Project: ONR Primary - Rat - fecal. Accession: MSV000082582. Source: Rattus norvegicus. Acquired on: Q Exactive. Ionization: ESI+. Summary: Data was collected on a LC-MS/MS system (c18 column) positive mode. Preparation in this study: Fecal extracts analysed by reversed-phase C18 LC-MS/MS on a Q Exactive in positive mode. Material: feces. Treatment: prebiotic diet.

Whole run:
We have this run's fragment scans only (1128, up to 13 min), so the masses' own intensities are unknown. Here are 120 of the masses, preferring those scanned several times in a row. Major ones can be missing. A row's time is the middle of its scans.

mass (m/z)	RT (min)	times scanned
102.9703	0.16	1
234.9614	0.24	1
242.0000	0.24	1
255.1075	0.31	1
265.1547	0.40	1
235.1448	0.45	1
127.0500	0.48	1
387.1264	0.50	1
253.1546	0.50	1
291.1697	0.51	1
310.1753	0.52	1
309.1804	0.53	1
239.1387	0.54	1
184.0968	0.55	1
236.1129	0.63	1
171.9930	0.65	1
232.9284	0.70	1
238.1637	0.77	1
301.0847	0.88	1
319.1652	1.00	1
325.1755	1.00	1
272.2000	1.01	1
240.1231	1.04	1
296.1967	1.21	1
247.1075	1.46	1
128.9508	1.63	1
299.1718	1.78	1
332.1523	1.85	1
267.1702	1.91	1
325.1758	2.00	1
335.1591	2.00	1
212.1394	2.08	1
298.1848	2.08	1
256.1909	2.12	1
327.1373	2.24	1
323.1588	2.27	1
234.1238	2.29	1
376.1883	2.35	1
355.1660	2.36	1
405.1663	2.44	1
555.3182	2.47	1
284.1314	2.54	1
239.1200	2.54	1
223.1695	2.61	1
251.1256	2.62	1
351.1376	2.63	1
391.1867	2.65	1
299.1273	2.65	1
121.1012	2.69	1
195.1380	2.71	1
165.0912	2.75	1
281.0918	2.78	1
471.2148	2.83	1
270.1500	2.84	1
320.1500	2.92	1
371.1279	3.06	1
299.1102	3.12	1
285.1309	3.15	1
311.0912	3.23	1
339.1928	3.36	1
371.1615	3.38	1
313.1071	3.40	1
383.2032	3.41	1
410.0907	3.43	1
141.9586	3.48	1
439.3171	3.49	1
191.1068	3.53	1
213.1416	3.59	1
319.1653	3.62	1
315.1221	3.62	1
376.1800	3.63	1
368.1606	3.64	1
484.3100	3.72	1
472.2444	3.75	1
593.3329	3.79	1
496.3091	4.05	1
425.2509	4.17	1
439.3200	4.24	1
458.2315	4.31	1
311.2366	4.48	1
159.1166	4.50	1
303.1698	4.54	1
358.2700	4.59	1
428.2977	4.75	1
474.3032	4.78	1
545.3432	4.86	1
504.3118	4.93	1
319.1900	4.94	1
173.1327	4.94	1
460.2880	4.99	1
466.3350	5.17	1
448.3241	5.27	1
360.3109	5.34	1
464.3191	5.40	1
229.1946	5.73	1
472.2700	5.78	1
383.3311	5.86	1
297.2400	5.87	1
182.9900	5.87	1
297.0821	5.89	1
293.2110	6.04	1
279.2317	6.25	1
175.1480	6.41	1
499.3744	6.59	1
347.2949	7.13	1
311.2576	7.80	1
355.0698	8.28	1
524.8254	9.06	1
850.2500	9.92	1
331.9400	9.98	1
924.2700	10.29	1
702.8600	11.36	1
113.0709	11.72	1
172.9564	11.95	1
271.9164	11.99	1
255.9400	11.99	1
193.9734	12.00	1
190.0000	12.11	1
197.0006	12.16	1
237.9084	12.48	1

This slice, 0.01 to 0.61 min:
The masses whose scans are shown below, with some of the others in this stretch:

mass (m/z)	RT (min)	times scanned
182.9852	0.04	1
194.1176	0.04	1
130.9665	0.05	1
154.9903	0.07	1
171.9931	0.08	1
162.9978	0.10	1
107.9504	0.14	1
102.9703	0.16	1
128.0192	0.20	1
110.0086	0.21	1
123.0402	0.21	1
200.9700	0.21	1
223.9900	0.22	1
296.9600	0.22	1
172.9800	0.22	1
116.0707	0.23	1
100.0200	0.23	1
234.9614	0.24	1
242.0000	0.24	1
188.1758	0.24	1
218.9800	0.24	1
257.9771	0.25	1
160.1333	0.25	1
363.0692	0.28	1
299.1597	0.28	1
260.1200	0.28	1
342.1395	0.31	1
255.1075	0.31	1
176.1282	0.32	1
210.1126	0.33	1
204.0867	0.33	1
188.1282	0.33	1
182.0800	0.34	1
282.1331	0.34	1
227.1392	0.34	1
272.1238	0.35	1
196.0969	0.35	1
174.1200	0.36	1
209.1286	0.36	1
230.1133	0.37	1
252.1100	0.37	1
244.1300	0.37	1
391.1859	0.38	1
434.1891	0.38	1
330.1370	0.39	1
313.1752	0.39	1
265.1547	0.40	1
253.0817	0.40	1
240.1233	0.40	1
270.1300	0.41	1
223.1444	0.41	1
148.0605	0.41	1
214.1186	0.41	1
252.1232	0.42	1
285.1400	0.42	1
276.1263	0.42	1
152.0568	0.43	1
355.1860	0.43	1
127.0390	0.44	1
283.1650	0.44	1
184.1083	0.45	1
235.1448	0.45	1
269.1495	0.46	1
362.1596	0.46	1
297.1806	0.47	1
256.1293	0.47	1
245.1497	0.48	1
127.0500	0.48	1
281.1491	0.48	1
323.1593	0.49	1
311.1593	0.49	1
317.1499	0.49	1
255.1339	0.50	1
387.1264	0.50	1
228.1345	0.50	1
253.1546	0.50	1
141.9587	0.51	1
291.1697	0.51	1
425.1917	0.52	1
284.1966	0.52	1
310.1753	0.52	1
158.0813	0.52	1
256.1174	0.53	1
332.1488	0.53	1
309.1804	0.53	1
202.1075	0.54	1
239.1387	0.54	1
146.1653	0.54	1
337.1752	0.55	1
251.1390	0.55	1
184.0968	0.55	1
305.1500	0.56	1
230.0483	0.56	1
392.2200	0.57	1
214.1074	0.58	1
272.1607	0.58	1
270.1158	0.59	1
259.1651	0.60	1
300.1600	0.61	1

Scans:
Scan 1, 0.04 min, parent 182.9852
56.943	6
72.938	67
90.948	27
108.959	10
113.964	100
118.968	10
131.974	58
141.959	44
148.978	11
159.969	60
Reads as inorganic or metal-containing ion. Estimated probability 0.80.

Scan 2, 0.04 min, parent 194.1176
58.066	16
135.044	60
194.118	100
[M]+ of C11H16NO2; a weak lead is (4-carboxyphenyl)methyl-trimethylazanium, C[N+](C)(C)Cc1ccc(C(=O)O)cc1 or something close to it. Estimated probability 0.52.
Possible structures for C11H16NO2 [M]+ (probability):
  (4-carboxyphenyl)methyl-trimethylazanium, C[N+](C)(C)Cc1ccc(C(=O)O)cc1 48%
  (3-carboxyphenyl)methyl-trimethylazanium, C[N+](C)(C)Cc1cccc(C(=O)O)c1 6%
  other 46%
Peak assignments:
  m/z 58.066 C3H8N+
  m/z 135.044 C8H7O2+ (loss of C3H9N)
  m/z 194.118 C11H16NO2+ precursor

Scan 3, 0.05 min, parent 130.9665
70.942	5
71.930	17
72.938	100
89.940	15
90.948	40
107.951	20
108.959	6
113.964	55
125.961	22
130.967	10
Reads as inorganic or metal-containing ion. Estimated probability 0.80.

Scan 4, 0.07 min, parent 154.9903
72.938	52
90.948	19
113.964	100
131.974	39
Reads as inorganic or metal-containing ion. Estimated probability 0.80.

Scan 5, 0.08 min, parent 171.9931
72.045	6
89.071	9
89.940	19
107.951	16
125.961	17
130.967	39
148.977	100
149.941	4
Reads as inorganic or metal-containing ion. Estimated probability 0.80.

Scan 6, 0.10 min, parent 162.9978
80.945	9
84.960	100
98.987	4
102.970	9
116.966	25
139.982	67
Reads as inorganic or metal-containing ion. A better scan would help confirm this. Estimated probability 0.78.

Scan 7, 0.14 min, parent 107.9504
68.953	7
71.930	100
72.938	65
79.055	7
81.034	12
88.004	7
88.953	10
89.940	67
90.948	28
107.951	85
Reads as inorganic or metal-containing ion. Estimated probability 0.80.

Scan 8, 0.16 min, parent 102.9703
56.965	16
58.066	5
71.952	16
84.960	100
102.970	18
Reads as inorganic or metal-containing ion. Estimated probability 0.80.

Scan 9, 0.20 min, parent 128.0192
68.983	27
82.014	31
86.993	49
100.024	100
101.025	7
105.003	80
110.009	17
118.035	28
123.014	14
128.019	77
Reads as magnesium adduct ion (MgC3H6NO3+). Estimated probability 0.73.

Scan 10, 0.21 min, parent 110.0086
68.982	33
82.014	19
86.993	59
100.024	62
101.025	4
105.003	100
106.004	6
Reads as magnesium adduct ion (MgC3H4NO2+). Estimated probability 0.96.

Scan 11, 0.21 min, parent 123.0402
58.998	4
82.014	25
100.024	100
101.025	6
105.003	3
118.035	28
Reads as magnesium adduct ion (MgC4H7N2O+). Estimated probability 0.89.

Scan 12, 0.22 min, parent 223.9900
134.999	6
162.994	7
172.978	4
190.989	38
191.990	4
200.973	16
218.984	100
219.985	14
Reads as metal adduct ion. Estimated probability 0.58.

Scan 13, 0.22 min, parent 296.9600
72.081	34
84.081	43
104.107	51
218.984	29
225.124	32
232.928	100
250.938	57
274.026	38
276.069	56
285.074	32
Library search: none. Formula: undetermined. Low-mass fragments fit 84.081 C5H10N+, 72.081 C4H10N+.

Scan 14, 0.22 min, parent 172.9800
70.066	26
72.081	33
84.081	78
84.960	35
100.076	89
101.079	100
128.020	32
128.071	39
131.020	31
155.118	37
Reads as inorganic or metal-containing ion. A better scan would help confirm this. Estimated probability 0.78.

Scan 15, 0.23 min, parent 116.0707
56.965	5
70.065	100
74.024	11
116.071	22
Likely Proline, O=C(O)C1CCCN1 (C5H9NO2, [M+H]+). Estimated probability 0.78. Likely class: Carboxylic acids and derivatives.
Possible structures for C5H9NO2 [M+H]+ (probability):
  Proline, O=C(O)C1CCCN1 78%
  other 22%
Peak assignments:
  m/z 70.065 C4H8N+ pyrrolinium (proline/pyrrolidine immonium)
  m/z 74.024 C2H4NO2+ (loss of C3H6)
  m/z 116.071 C5H10NO2+ precursor

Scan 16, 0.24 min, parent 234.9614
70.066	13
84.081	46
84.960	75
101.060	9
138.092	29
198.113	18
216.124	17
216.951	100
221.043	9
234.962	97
Reads as inorganic or metal-containing ion. A better scan would help confirm this. Estimated probability 0.78.

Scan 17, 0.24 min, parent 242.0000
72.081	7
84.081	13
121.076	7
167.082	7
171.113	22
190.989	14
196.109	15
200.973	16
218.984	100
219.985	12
Reads as inorganic or metal-containing ion. A better scan would help confirm this. Estimated probability 0.78.

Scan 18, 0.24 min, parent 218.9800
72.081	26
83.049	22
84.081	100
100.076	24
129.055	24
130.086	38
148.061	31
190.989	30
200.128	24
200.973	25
Reads as inorganic or metal-containing ion. A better scan would help confirm this. Estimated probability 0.78.

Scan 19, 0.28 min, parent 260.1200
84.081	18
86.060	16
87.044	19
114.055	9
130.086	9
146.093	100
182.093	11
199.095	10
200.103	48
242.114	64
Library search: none. Formula: undetermined. Low-mass fragments fit 146.093 C5H12N3O2+, 130.086 C6H12NO2+, 87.044 C4H7O2+, 86.060 C4H8NO+.

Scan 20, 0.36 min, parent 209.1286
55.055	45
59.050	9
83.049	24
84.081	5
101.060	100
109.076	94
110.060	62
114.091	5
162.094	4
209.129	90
Ion formula probably C11H17N2O2+. Estimated probability 0.84.
Peak assignments:
  m/z 55.055 C4H7+
  m/z 59.050 C3H7O+
  m/z 83.049 C5H7O+
  m/z 84.081 C5H10N+
  m/z 101.060 C5H9O2+
  m/z 109.076 C6H9N2+
  m/z 110.060 C6H8NO+ (loss of C5H9NO)
  m/z 114.091 C6H12NO+ (loss of C5H5NO)
  m/z 209.129 C11H17N2O2+ precursor

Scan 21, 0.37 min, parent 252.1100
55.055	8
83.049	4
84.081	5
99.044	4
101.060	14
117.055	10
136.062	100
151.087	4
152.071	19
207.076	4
Tentatively Deoxyadenosine, Nc1ncnc2c1ncn2C1CC(O)C(CO)O1 (C10H13N5O3, [M+H]+). Estimated probability 0.51.
Possible structures for C10H13N5O3 [M+H]+ (probability):
  Deoxyadenosine, Nc1ncnc2c1ncn2C1CC(O)C(CO)O1 51%
  5'-deoxyadenosine, CC1OC(n2cnc3c(N)ncnc32)C(O)C1O 5%
  other 44%
Peak assignments:
  m/z 55.055 C4H7+
  m/z 83.049 C5H7O+
  m/z 84.081 C5H10N+
  m/z 99.044 C5H7O2+
  m/z 101.060 C5H9O2+
  m/z 117.055 C5H9O3+
  m/z 136.062 C5H6N5+
  m/z 151.087 C8H11N2O+
  m/z 152.071 C8H10NO2+

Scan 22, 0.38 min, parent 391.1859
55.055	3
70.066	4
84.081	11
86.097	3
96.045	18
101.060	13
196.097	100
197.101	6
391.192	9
Ion formula probably C20H27N2O6+. Estimated probability 0.51.
Peak assignments:
  m/z 84.081 C5H10N+
  m/z 96.045 C5H6NO+
  m/z 101.060 C5H9O2+
  m/z 196.097 C10H14NO3+
  m/z 391.192 C20H27N2O6+ precursor

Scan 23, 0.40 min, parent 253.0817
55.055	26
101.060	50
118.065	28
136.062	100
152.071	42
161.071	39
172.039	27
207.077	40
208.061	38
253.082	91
C11H13N2O5+; most likely C11H12N2O5 as [M+H]+. No structure assigned. Estimated probability 0.82.
Possible structures for C11H12N2O5 [M+H]+ (probability):
  2-[(2-aminobenzoyl)amino]butanedioic acid, Nc1ccccc1C(=O)NC(CC(=O)O)C(=O)O 10%
  other 90%
Peak assignments:
  m/z 55.055 C4H7+
  m/z 101.060 C5H9O2+
  m/z 118.065 C8H8N+
  m/z 152.071 C8H10NO2+
  m/z 161.071 C9H9N2O+ (loss of C2H4O4)
  m/z 172.039 C10H6NO2+
  m/z 207.077 C10H11N2O3+ (loss of CH2O2)
  m/z 208.061 C10H10NO4+ (loss of CH3NO)
  m/z 253.082 C11H13N2O5+ precursor

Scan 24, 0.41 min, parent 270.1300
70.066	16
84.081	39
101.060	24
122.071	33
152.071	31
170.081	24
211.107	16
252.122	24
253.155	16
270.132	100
Ion formula probably C11H21NNaO5+. Another ion of the same compound would help confirm this. Estimated probability 0.67.
Peak assignments:
  m/z 70.066 C4H8N+
  m/z 84.081 C5H10N+
  m/z 101.060 C5H9O2+
  m/z 152.071 C8H10NO2+
  m/z 170.081 C8H12NO3+
  m/z 270.132 C11H21NNaO5+ precursor

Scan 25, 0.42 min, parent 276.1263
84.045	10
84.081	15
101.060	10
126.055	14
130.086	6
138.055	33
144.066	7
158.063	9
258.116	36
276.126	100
Ion formula probably C12H22NO4S+. A better scan would help confirm this. Estimated probability 0.71.
Peak assignments:
  m/z 84.045 C4H6NO+
  m/z 84.081 C5H10N+
  m/z 101.060 C5H9O2+
  m/z 126.055 C6H8NO2+
  m/z 130.086 C6H12NO2+
  m/z 138.055 C7H8NO2+
  m/z 144.066 C6H10NO3+
  m/z 158.063 C7H12NOS+
  m/z 258.116 C12H20NO3S+ (loss of H2O)
  m/z 276.126 C12H22NO4S+ precursor

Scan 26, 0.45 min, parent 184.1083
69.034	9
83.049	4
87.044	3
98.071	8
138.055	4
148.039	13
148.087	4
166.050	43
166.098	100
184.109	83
C8H14N3O2+; most likely C8H13N3O2 as [M+H]+. No structure assigned. Estimated probability 0.76.
Peak assignments:
  m/z 69.034 C4H5O+
  m/z 98.071 C4H8N3+ (loss of C4H6O2)
  m/z 138.055 C7H8NO2+ (loss of CH6N2)
  m/z 148.087 C8H10N3+ (loss of 2 H2O)
  m/z 166.098 C8H12N3O+ (loss of H2O)
  m/z 184.109 C8H14N3O2+ precursor

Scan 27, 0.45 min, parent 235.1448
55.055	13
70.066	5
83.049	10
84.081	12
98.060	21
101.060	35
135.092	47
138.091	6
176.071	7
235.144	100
Ion formula probably C13H19N2O2+. The call may need more than this one scan. Estimated probability 0.77.
Peak assignments:
  m/z 55.055 C4H7+
  m/z 70.066 C4H8N+
  m/z 83.049 C5H7O+
  m/z 84.081 C5H10N+
  m/z 98.060 C5H8NO+
  m/z 101.060 C5H9O2+
  m/z 135.092 C8H11N2+
  m/z 138.091 C8H12NO+ (loss of C5H7NO)
  m/z 176.071 C10H10NO2+ (loss of C3H9N)
  m/z 235.144 C13H19N2O2+ precursor

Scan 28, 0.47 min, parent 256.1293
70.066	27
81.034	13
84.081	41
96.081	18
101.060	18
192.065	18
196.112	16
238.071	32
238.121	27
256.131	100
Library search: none. Formula: undetermined. Low-mass fragments fit 101.060 C5H9O2+, 96.081 C6H10N+, 84.081 C5H10N+, 81.034 C5H5O+, 70.066 C4H8N+.

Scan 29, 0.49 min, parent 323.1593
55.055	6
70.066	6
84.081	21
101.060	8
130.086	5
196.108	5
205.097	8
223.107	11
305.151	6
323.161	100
Composition C16H23N2O5+; not identified further. Estimated probability 0.91.
Peak assignments:
  m/z 55.055 C4H7+
  m/z 70.066 C4H8N+
  m/z 84.081 C5H10N+
  m/z 101.060 C5H9O2+
  m/z 130.086 C6H12NO2+
  m/z 205.097 C11H13N2O2+
  m/z 223.107 C11H15N2O3+
  m/z 305.151 C16H21N2O4+ (loss of H2O)
  m/z 323.161 C16H23N2O5+ precursor

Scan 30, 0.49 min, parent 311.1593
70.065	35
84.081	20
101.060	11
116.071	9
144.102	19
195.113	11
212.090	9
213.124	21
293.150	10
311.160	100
C15H23N2O5+; most likely C15H22N2O5 as [M+H]+. No structure assigned. Estimated probability 0.74.
Possible structures for C15H22N2O5 [M+H]+ (probability):
  NCCCCC(NC(Cc1ccc(O)cc1)C(=O)O)C(=O)O 11%
  other 89%
Peak assignments:
  m/z 70.065 C4H8N+
  m/z 84.081 C5H10N+
  m/z 101.060 C5H9O2+
  m/z 116.071 C5H10NO2+
  m/z 144.102 C7H14NO2+
  m/z 195.113 C10H15N2O2+
  m/z 213.124 C10H17N2O3+ (loss of C5H6O2)
  m/z 293.150 C15H21N2O4+ (loss of H2O)
  m/z 311.160 C15H23N2O5+ precursor

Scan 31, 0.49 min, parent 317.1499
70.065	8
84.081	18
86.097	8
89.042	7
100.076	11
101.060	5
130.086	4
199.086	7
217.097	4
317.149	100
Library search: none. Tentative formulas, best first: C17H21N2O4+ 0.45. Low-mass fragments fit 100.076 C5H10NO+, 86.097 C5H12N+, 84.081 C5H10N+, 70.065 C4H8N+.

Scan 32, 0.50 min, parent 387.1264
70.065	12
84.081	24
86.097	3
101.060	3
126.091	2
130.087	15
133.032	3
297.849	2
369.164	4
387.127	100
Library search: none. Formula: undetermined. Low-mass fragments fit 130.087 C6H12NO2+, 126.091 C7H12NO+, 101.060 C5H9O2+, 86.097 C5H12N+, 84.081 C5H10N+, 70.065 C4H8N+.

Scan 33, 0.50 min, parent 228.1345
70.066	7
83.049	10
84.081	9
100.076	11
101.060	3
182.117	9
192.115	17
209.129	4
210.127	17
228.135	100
Composition C10H18N3O3+; not identified further. Another ion of the same compound would help confirm this. Estimated probability 0.92.
Peak assignments:
  m/z 70.066 C4H8N+
  m/z 83.049 C5H7O+
  m/z 84.081 C5H10N+
  m/z 100.076 C5H10NO+
  m/z 101.060 C5H9O2+
  m/z 228.135 C10H18N3O3+ precursor

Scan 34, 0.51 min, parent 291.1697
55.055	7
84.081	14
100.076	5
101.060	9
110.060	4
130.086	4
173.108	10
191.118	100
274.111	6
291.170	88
Ion formula probably C16H23N2O3+. Estimated probability 0.65.
Peak assignments:
  m/z 55.055 C4H7+
  m/z 84.081 C5H10N+
  m/z 100.076 C5H10NO+
  m/z 101.060 C5H9O2+
  m/z 110.060 C6H8NO+
  m/z 130.086 C6H12NO2+
  m/z 173.108 C11H13N2+
  m/z 191.118 C11H15N2O+
  m/z 291.170 C16H23N2O3+ precursor

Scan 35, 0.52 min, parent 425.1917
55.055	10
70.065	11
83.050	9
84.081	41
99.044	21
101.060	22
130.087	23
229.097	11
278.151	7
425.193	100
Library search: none. Tentative formulas, best first: C20H29N2O8+ 0.59. Top candidate: [M+H]+ of C20H28N2O8. Under C20H29N2O8+: assigned product ions: 229.097 C13H13N2O2+, 130.087 C6H12NO2+, 101.060 C5H9O2+, 99.044 C5H7O2+, 84.081 C5H10N+, 83.050 C5H7O+, 70.065 C4H8N+, 55.055 C4H7+.

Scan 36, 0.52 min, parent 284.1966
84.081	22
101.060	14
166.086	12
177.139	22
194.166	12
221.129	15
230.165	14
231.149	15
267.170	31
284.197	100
Ion formula probably C14H26N3O3+. A better scan would help confirm this. Estimated probability 0.75.
Peak assignments:
  m/z 84.081 C5H10N+
  m/z 101.060 C5H9O2+
  m/z 166.086 C9H12NO2+
  m/z 177.139 C11H17N2+
  m/z 194.166 C11H20N3+ (loss of C3H6O3)
  m/z 221.129 C12H17N2O2+
  m/z 230.165 C14H20N3+ (loss of 3 H2O)
  m/z 231.149 C14H19N2O+ (loss of 2 H2O + NH3)
  m/z 267.170 C14H23N2O3+ (loss of NH3)
  m/z 284.197 C14H26N3O3+ precursor

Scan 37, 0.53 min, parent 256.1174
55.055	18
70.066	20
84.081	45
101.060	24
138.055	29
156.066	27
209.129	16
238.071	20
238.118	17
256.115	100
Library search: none. Tentative formulas, best first: C12H18NO5+ 0.81. Top candidate: [M+H]+ of C12H17NO5. Under C12H18NO5+: fragment formulas: 156.066 C7H10NO3+, 138.055 C7H8NO2+, 101.060 C5H9O2+, 84.081 C5H10N+, 70.066 C4H8N+, 55.055 C4H7+.

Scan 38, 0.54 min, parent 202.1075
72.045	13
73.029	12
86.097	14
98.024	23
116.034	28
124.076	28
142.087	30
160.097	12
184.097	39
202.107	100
[M+H-H2O]+ of pantothenic acid (C9H17NO5); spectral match. CC(C)(CO)C(O)C(=O)NCCC(=O)O.
Peak assignments:
  m/z 72.045 C3H6NO+
  m/z 73.029 C3H5O2+
  m/z 86.097 C5H12N+
  m/z 98.024 C4H4NO2+
  m/z 116.034 C4H6NO3+ (piece *C(=O)NCCC(=O)O)
  m/z 124.076 C7H10NO+ (loss of C2H6O3)
  m/z 142.087 C7H12NO2+ (loss of C2H4O2)
  m/z 160.097 C7H14NO3+ (loss of C2H2O)
  m/z 184.097 C9H14NO3+ (loss of H2O)
  m/z 202.107 C9H16NO4+ precursor

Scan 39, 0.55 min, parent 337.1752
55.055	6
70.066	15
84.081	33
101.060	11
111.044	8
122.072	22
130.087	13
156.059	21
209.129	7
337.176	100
Ion formula probably C17H25N2O5+. Another ion of the same compound would help confirm this. Estimated probability 0.55.
Peak assignments:
  m/z 55.055 C4H7+
  m/z 70.066 C4H8N+
  m/z 84.081 C5H10N+
  m/z 101.060 C5H9O2+
  m/z 111.044 C6H7O2+
  m/z 130.087 C6H12NO2+
  m/z 209.129 C11H17N2O2+
  m/z 337.176 C17H25N2O5+ precursor

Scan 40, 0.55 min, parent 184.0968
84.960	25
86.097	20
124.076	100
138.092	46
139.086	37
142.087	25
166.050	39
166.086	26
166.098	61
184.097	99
Elutes with scan 38, and the two masses fit one molecule, C9H17NO5, as [M+H-H2O]+ there and [M+H-2H2O]+ here. That would make the ion C9H14NO3+.
Peak assignments:
  m/z 86.097 C5H12N+ (loss of C4H2O3)
  m/z 124.076 C7H10NO+ (loss of C2H4O2)
  m/z 138.092 C8H12NO+ (loss of CH2O2)
  m/z 142.087 C7H12NO2+ (loss of C2H2O)
  m/z 166.086 C9H12NO2+ (loss of H2O)
  m/z 184.097 C9H14NO3+ precursor

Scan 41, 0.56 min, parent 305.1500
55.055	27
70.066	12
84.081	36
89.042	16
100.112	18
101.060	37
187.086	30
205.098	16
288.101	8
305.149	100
Ion formula probably C16H21N2O4+. Estimated probability 0.53.
Peak assignments:
  m/z 55.055 C4H7+
  m/z 70.066 C4H8N+
  m/z 84.081 C5H10N+
  m/z 100.112 C6H14N+
  m/z 101.060 C5H9O2+
  m/z 187.086 C11H11N2O+
  m/z 205.098 C11H13N2O2+
  m/z 305.149 C16H21N2O4+ precursor

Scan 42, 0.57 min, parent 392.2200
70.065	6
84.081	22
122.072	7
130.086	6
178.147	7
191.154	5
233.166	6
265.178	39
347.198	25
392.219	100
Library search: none. Formula: undetermined. Low-mass fragments fit 122.072 C6H8N3+, 84.081 C5H10N+, 70.065 C4H8N+.

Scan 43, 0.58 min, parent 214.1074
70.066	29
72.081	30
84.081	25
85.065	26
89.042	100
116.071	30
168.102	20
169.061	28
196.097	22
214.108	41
Ion formula probably C10H16NO4+. Estimated probability 0.59.
Peak assignments:
  m/z 70.066 C4H8N+
  m/z 72.081 C4H10N+
  m/z 84.081 C5H10N+
  m/z 85.065 C5H9O+
  m/z 116.071 C5H10NO2+ (loss of C5H6O2)
  m/z 168.102 C9H14NO2+ (loss of CH2O2)
  m/z 196.097 C10H14NO3+ (loss of H2O)
  m/z 214.108 C10H16NO4+ precursor

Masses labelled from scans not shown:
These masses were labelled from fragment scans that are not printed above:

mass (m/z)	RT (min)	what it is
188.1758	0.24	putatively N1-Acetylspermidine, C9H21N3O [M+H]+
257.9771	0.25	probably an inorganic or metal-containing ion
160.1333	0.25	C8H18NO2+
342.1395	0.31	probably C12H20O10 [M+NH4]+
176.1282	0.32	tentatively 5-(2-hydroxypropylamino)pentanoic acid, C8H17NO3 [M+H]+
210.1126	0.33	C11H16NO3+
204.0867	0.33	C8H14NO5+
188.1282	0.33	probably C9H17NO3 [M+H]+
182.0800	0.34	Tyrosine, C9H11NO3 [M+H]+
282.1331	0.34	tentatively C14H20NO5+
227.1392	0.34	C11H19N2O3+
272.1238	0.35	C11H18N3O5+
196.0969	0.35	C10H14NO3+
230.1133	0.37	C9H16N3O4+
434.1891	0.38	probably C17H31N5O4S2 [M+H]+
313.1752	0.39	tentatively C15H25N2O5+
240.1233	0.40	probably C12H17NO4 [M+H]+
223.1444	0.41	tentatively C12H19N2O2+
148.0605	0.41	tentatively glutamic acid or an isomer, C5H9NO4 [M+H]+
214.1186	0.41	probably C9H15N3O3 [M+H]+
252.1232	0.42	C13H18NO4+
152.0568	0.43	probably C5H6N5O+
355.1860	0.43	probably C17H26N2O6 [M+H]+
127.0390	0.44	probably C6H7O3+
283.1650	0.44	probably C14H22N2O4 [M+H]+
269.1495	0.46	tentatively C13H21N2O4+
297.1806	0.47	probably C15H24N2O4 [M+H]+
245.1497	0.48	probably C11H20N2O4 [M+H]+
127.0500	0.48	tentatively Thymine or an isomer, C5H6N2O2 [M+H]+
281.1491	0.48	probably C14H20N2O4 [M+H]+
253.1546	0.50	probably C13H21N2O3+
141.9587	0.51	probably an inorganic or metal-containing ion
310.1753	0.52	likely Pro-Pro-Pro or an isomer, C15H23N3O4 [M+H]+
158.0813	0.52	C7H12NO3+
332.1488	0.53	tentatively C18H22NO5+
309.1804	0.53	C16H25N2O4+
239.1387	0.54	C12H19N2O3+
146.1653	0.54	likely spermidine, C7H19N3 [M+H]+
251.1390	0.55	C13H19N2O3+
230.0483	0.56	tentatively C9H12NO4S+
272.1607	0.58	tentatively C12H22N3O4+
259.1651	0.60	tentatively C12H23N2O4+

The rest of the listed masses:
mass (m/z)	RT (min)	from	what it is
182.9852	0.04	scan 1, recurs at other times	probably an inorganic or metal-containing ion (perhaps background, or a peak's tail)
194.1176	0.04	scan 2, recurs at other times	tentatively (4-carboxyphenyl)methyl-trimethylazanium or an isomer, C11H16NO2 [M]+, usually a lab contaminant (perhaps background, or a peak's tail)
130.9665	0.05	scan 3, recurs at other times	probably an inorganic or metal-containing ion (perhaps background, or a peak's tail)
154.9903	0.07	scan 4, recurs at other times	probably an inorganic or metal-containing ion (perhaps background, or a peak's tail)
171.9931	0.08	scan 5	probably an inorganic or metal-containing ion
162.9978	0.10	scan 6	probably an inorganic or metal-containing ion
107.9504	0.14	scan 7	probably an inorganic or metal-containing ion
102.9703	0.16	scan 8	probably an inorganic or metal-containing ion
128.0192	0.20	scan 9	probably a magnesium adduct ion
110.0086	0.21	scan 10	probably a magnesium adduct ion
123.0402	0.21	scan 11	probably a magnesium adduct ion
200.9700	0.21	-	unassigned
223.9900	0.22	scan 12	probably a metal adduct ion
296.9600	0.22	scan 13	unassigned
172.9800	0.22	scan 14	probably an inorganic or metal-containing ion
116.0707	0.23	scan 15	likely Proline, C5H9NO2 [M+H]+
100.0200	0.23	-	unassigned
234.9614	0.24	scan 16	probably an inorganic or metal-containing ion
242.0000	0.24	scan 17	probably an inorganic or metal-containing ion
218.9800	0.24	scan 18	probably an inorganic or metal-containing ion
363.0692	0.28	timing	probably [M+K]+ of the molecule that gives 342.1395 (C12H20O10)
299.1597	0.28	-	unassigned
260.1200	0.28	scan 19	unassigned
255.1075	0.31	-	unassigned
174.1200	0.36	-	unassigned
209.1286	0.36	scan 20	tentatively C11H17N2O2+
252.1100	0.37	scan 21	tentatively Deoxyadenosine, C10H13N5O3 [M+H]+
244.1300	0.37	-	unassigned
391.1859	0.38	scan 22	tentatively C20H27N2O6+
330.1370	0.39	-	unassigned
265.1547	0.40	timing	probably [M+H-H2O]+ of the molecule that gives 283.1650 (C14H22N2O4)
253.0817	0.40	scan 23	probably C11H12N2O5 [M+H]+
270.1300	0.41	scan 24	tentatively C11H21NNaO5+
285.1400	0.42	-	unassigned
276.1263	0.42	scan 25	tentatively C12H22NO4S+
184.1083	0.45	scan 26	probably C8H13N3O2 [M+H]+
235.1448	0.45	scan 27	tentatively C13H19N2O2+
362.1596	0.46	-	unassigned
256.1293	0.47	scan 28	unassigned
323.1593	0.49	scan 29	C16H23N2O5+
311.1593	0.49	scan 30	probably C15H22N2O5 [M+H]+
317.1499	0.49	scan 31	unassigned
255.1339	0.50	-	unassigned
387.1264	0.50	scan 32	unassigned
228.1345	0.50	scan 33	probably C10H18N3O3+
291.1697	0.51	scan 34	tentatively C16H23N2O3+
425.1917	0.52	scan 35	unassigned
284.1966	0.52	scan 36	tentatively C14H26N3O3+
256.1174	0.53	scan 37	unassigned
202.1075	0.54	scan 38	putatively pantothenic acid, C9H17NO5 [M+H-H2O]+
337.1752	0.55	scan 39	tentatively C17H25N2O5+
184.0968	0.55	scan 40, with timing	probably [M+H-2H2O]+ of the molecule that gives 202.1075 (putatively pantothenic acid)
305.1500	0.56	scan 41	tentatively C16H21N2O4+
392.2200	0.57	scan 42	unassigned
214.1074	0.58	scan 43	tentatively C10H16NO4+
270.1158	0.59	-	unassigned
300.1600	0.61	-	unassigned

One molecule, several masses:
- At 0.31 min, 2 masses probably come from one molecule, C12H20O10: 342.1395 [M+NH4]+ and 363.0692 [M+K]+.
- At 0.44 min, 2 masses probably come from one molecule, C14H22N2O4: 283.1650 [M+H]+ and 265.1547 [M+H-H2O]+.
- At 0.54 min, 2 masses probably come from one molecule, putatively pantothenic acid (C9H17NO5): 202.1075 [M+H-H2O]+ and 184.0968 [M+H-2H2O]+.